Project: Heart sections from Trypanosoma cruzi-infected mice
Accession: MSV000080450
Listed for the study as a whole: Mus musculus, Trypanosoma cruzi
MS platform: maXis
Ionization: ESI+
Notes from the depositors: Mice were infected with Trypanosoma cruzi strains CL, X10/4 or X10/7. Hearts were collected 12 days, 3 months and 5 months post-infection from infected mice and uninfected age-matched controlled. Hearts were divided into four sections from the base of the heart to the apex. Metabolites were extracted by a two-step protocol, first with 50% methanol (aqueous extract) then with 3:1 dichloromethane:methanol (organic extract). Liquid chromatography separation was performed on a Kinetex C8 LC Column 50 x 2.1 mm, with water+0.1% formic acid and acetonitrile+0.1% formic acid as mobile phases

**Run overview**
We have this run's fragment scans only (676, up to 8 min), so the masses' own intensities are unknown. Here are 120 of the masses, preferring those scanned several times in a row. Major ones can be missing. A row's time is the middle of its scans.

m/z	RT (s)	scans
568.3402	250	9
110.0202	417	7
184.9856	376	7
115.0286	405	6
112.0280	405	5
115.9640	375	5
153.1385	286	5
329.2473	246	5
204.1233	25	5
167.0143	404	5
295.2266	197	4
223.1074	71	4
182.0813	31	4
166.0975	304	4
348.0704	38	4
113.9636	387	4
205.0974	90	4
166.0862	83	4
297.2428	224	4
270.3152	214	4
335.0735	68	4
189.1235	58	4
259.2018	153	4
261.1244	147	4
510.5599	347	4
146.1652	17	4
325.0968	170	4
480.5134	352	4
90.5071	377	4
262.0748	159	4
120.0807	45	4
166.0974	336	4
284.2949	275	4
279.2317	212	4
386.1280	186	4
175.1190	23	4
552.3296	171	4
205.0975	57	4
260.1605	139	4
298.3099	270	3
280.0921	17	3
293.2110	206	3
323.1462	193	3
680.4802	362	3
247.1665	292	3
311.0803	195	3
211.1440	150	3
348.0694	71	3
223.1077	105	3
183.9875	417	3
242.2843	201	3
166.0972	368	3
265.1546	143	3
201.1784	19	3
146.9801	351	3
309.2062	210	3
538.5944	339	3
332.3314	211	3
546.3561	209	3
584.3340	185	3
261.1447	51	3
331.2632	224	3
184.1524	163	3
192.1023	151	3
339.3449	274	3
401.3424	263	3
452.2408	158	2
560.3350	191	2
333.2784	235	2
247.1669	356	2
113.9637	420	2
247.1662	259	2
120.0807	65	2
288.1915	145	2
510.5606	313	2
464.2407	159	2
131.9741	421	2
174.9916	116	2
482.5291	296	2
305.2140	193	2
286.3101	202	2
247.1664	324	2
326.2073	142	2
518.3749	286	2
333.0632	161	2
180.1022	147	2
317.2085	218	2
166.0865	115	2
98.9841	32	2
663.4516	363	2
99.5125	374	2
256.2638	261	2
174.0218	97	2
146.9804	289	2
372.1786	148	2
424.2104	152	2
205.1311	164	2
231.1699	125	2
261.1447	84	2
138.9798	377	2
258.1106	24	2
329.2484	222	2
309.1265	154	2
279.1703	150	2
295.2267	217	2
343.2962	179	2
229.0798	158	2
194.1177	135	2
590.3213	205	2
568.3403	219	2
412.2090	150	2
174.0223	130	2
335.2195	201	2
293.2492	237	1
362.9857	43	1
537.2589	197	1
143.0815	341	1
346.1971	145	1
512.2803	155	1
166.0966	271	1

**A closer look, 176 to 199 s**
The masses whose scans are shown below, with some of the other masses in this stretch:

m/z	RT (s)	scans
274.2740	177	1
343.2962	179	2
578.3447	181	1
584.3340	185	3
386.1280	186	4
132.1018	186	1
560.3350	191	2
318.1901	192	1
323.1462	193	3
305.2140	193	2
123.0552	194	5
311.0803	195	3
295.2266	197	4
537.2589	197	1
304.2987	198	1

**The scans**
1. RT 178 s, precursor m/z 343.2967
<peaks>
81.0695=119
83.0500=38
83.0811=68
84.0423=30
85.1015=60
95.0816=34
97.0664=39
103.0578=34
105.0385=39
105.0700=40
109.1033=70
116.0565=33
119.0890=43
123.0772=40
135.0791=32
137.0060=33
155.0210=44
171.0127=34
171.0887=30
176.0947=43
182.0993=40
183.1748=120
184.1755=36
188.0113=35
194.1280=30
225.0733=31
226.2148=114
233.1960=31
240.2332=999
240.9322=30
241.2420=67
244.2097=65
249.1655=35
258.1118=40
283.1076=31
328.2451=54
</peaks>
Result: Ion formula C19H39N2O3+; adduct and structure open.
Peak assignments:
  m/z 240.2332 C15H30NO+
  m/z 226.2148 C14H28NO+
  m/z 183.1748 C12H23O+
  m/z 85.1015 C6H13+
  m/z 81.0695 C6H9+

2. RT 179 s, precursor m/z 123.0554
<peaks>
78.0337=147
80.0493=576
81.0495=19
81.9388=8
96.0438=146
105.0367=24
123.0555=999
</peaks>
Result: Best structure, with high confidence: Nicotinamide, NC(=O)c1cccnc1 (C6H6N2O, [M+H]+).
Chance of each structure for C6H6N2O [M+H]+:
  Nicotinamide, NC(=O)c1cccnc1: 0.90
  not listed: 0.10
Peak assignments:
  m/z 123.0555 C6H7N2O+ (precursor)
  m/z 96.0438 C5H6NO+
  m/z 80.0493 C5H6N+
  m/z 78.0337 C5H4N+

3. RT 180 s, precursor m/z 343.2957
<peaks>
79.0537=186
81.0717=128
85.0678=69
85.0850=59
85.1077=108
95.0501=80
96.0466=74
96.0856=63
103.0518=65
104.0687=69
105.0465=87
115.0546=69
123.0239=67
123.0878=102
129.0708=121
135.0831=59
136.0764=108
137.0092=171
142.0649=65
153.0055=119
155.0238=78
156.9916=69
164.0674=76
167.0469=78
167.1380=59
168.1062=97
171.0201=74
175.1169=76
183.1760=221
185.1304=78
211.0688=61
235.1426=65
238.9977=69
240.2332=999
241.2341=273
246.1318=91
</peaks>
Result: Ion formula probably C19H39N2O3+.
Peak assignments:
  m/z 240.2332 C15H30NO+
  m/z 185.1304 C9H17N2O2+
  m/z 183.1760 C12H23O+
  m/z 136.0764 C8H10NO+
  m/z 129.0708 C10H9+
  m/z 115.0546 C9H7+
  m/z 103.0518 C3H7N2O2+
  m/z 95.0501 C6H7O+
  m/z 79.0537 C6H7+

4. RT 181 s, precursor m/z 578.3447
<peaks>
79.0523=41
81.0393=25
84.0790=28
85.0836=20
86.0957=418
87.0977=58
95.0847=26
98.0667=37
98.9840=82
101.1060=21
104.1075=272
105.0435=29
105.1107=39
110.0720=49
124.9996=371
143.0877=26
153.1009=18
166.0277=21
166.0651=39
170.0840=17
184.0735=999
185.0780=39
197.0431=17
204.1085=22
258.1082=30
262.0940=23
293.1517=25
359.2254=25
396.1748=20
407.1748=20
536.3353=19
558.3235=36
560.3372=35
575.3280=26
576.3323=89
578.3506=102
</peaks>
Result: Likely the lipid PC 20:2;O (C28H52NO9P, [M+H]+).
Peak assignments:
  m/z 578.3506 C28H53NO9P+ (precursor)
  m/z 184.0735 C5H15NO4P+
  m/z 124.9996 C2H6O4P+
  m/z 104.1075 C5H14NO+
  m/z 98.9840 H4O4P+
  m/z 86.0957 C5H12N+

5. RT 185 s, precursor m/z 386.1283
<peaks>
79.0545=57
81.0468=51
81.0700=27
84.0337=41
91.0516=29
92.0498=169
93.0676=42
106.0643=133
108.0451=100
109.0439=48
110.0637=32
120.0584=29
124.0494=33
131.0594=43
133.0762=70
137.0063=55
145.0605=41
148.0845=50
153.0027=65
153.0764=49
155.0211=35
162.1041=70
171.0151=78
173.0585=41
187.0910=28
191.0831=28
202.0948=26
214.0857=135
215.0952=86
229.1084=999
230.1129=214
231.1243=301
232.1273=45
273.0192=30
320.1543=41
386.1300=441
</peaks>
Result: Likely formula C18H19N5O3S ([M+H]+, ion C18H20N5O3S+).
Chance of each structure for C18H19N5O3S [M+H]+:
  COc1cc(NS(=O)(=O)c2ccc(N)cc2)nc(N(C)c2ccccc2)n1 (in silico): 0.10
  not listed: 0.90
Peak assignments:
  m/z 386.1300 C18H20N5O3S+ (precursor)
  m/z 231.1243 C12H15N4O+
  m/z 229.1084 C12H13N4O+
  m/z 215.0952 C8H15N4OS+
  m/z 214.0857 C13H12NO2+
  m/z 153.0764 C6H9N4O+
  m/z 145.0605 C5H9N2O3+
  m/z 137.0063 C7H5OS+
  m/z 133.0762 C8H9N2+
  m/z 131.0594 C8H7N2+
  m/z 109.0439 C2H9N2OS+
  m/z 108.0451 C6H6NO+
  m/z 106.0643 C7H8N+
  m/z 92.0498 C6H6N+
  m/z 79.0545 C6H7+

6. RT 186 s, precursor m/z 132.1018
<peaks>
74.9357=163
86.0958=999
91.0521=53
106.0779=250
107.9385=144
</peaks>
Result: Likely formula C6H13NO2 ([M+H]+, ion C6H14NO2+).
Chance of each structure for C6H13NO2 [M+H]+:
  Leucine, CC(C)CC(N)C(=O)O: 0.36
  Isoleucine, CCC(C)C(N)C(=O)O: 0.04
  not listed: 0.60
Peak assignments:
  m/z 86.0958 C5H12N+

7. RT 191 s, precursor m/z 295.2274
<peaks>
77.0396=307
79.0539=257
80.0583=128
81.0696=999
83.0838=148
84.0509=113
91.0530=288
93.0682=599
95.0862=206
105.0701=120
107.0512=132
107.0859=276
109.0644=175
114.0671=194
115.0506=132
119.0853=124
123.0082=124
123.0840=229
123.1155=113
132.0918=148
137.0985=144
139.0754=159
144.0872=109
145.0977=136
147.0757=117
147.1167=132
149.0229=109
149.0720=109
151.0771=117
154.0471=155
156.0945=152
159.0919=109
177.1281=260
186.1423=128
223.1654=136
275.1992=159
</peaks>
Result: Ion formula C18H31O3+; adduct and structure open.
Peak assignments:
  m/z 177.1281 C12H17O+
  m/z 151.0771 C9H11O2+
  m/z 147.1167 C11H15+
  m/z 139.0754 C8H11O2+
  m/z 123.1155 C9H15+
  m/z 119.0853 C9H11+
  m/z 109.0644 C7H9O+
  m/z 107.0859 C8H11+
  m/z 105.0701 C8H9+
  m/z 95.0862 C7H11+
  m/z 91.0530 C7H7+
  m/z 81.0696 C6H9+
  m/z 79.0539 C6H7+
  m/z 77.0396 C6H5+

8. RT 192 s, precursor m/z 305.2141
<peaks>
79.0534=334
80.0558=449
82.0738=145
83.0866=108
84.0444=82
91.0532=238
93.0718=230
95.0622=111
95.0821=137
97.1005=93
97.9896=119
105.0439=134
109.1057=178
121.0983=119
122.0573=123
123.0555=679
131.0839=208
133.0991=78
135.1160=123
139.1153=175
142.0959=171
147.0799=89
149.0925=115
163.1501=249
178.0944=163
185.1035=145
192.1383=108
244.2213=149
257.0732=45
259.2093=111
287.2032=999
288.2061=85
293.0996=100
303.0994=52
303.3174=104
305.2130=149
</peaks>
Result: Precursor loses H2O to 287.2032, CH2O2 to 259.2093. Small ions: 97.1005 C7H13+, 83.0866 C6H11+.

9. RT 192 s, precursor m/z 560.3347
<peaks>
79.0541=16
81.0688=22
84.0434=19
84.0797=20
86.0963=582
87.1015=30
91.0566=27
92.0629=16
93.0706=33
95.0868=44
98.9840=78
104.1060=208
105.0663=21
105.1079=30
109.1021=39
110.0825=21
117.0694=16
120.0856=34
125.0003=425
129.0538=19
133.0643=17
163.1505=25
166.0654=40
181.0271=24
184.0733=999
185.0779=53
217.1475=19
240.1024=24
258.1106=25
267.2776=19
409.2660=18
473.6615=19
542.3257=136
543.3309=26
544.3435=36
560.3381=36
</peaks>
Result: Likely formula C28H50NO8P ([M+H]+, ion C28H51NO8P+).
Peak assignments:
  m/z 560.3381 C28H51NO8P+ (precursor)
  m/z 542.3257 C28H49NO7P+
  m/z 184.0733 C5H15NO4P+
  m/z 125.0003 C2H6O4P+
  m/z 104.1060 C5H14NO+
  m/z 98.9840 H4O4P+
  m/z 95.0868 C7H11+
  m/z 86.0963 C5H12N+

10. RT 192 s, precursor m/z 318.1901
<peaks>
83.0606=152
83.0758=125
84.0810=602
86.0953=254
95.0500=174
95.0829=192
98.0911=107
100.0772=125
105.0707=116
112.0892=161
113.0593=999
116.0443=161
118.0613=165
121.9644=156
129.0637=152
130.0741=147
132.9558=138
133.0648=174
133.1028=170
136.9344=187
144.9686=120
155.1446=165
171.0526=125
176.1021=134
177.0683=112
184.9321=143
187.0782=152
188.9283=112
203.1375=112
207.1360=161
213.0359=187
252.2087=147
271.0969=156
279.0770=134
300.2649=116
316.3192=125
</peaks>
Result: Ion formula probably C15H28NO6+. A better scan would help confirm this.

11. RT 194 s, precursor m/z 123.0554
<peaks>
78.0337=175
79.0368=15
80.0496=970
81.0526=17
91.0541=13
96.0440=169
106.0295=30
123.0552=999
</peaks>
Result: Ion formula C6H7N2O+; adduct and structure open.
Peak assignments:
  m/z 123.0552 C6H7N2O+ (precursor)
  m/z 96.0440 C5H6NO+
  m/z 80.0496 C5H6N+
  m/z 78.0337 C5H4N+

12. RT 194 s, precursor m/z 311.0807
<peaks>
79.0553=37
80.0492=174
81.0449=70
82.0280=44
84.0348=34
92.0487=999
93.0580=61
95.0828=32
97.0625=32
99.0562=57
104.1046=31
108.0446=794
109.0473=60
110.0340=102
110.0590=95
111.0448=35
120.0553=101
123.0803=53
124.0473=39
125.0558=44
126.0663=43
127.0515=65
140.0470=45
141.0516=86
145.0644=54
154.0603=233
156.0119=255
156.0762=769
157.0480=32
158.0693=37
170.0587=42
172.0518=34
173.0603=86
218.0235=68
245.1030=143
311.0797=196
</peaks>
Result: Level 3: C12H14N4O4S | [M+H]+ | Sulfadimethoxine or isomer | COc1cc(NS(=O)(=O)c2ccc(N)cc2)nc(OC)n1.
Peak assignments:
  m/z 311.0797 C12H15N4O4S+ (precursor)
  m/z 245.1030 C12H13N4O2+
  m/z 218.0235 C6H8N3O4S+
  m/z 172.0518 C9H6N3O+
  m/z 156.0762 C6H10N3O2+
  m/z 156.0119 C6H6NO2S+
  m/z 154.0603 C6H8N3O2+
  m/z 145.0644 C10H9O+
  m/z 127.0515 C5H7N2O2+
  m/z 126.0663 C5H8N3O+
  m/z 125.0558 C2H9N2O4+
  m/z 110.0340 C4H4N3O+
  m/z 108.0446 C6H6NO+
  m/z 99.0562 C4H7N2O+
  m/z 92.0487 C6H6N+
  m/z 82.0280 C4H4NO+
  m/z 81.0449 C4H5N2+
  m/z 80.0492 C5H6N+

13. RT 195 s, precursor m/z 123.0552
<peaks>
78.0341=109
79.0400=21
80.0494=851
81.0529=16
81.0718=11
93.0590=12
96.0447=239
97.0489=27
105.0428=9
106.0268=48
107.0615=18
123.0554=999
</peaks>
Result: Ion formula C6H7N2O+; adduct and structure open.
Peak assignments:
  m/z 123.0554 C6H7N2O+ (precursor)
  m/z 96.0447 C5H6NO+
  m/z 80.0494 C5H6N+
  m/z 78.0341 C5H4N+

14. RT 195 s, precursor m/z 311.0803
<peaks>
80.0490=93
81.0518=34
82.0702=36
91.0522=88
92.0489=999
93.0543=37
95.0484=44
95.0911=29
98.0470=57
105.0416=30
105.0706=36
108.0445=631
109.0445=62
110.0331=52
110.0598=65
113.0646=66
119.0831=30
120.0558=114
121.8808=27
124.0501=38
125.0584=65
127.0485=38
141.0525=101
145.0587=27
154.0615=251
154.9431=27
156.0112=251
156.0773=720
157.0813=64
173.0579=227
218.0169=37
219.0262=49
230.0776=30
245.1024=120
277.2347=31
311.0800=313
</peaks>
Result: [M+H]+ of C12H14N4O4S. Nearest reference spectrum Sulfadimethoxine, COc1cc(NS(=O)(=O)c2ccc(N)cc2)nc(OC)n1; the fit is partial, so an isomer is as likely.
Peak assignments:
  m/z 311.0800 C12H15N4O4S+ (precursor)
  m/z 245.1024 C12H13N4O2+
  m/z 156.0773 C6H10N3O2+
  m/z 156.0112 C6H6NO2S+
  m/z 154.0615 C6H8N3O2+
  m/z 124.0501 C5H6N3O+
  m/z 108.0445 C6H6NO+
  m/z 92.0489 C6H6N+
  m/z 80.0490 C5H6N+

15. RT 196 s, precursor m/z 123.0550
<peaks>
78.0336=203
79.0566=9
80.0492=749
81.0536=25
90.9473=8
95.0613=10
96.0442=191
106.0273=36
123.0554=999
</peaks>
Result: Ion formula C6H7N2O+; adduct and structure open.
Peak assignments:
  m/z 123.0554 C6H7N2O+ (precursor)
  m/z 106.0273 C6H4NO+
  m/z 96.0442 C5H6NO+
  m/z 80.0492 C5H6N+
  m/z 78.0336 C5H4N+

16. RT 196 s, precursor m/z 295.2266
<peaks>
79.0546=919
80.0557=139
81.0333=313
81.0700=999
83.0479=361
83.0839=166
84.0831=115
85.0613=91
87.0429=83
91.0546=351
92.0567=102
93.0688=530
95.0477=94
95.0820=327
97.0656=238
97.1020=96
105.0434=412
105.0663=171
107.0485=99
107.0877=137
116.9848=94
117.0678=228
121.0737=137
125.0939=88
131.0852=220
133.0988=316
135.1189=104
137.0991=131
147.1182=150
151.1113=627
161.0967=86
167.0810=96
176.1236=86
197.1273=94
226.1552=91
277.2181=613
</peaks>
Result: Ion formula C18H31O3+; adduct and structure open.
Peak assignments:
  m/z 277.2181 C18H29O2+
  m/z 161.0967 C11H13O+
  m/z 151.1113 C10H15O+
  m/z 147.1182 C11H15+
  m/z 131.0852 C10H11+
  m/z 97.1020 C7H13+
  m/z 97.0656 C6H9O+
  m/z 95.0477 C6H7O+
  m/z 93.0688 C7H9+
  m/z 91.0546 C7H7+
  m/z 87.0429 C4H7O2+
  m/z 83.0479 C5H7O+
  m/z 81.0700 C6H9+
  m/z 81.0333 C5H5O+
  m/z 79.0546 C6H7+

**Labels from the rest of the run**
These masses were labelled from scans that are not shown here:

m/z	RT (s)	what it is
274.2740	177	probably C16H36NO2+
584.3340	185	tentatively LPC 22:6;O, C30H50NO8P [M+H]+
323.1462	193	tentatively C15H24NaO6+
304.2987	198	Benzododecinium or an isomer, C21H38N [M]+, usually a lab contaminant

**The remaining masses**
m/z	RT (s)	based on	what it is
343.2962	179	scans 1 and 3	C19H39N2O3+
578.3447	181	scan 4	likely PC 20:2;O, C28H52NO9P [M+H]+
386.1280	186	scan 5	probably C18H19N5O3S [M+H]+
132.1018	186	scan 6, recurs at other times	probably C6H13NO2 [M+H]+ (perhaps background, or a peak's tail)
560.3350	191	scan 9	probably C28H50NO8P [M+H]+
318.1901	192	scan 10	tentatively C15H28NO6+
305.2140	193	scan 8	not assigned
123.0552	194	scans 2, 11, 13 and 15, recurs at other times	Nicotinamide, C6H6N2O [M+H]+ (perhaps background, or a peak's tail)
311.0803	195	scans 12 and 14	tentatively Sulfadimethoxine or an isomer, C12H14N4O4S [M+H]+, often an added standard
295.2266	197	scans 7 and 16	C18H31O3+
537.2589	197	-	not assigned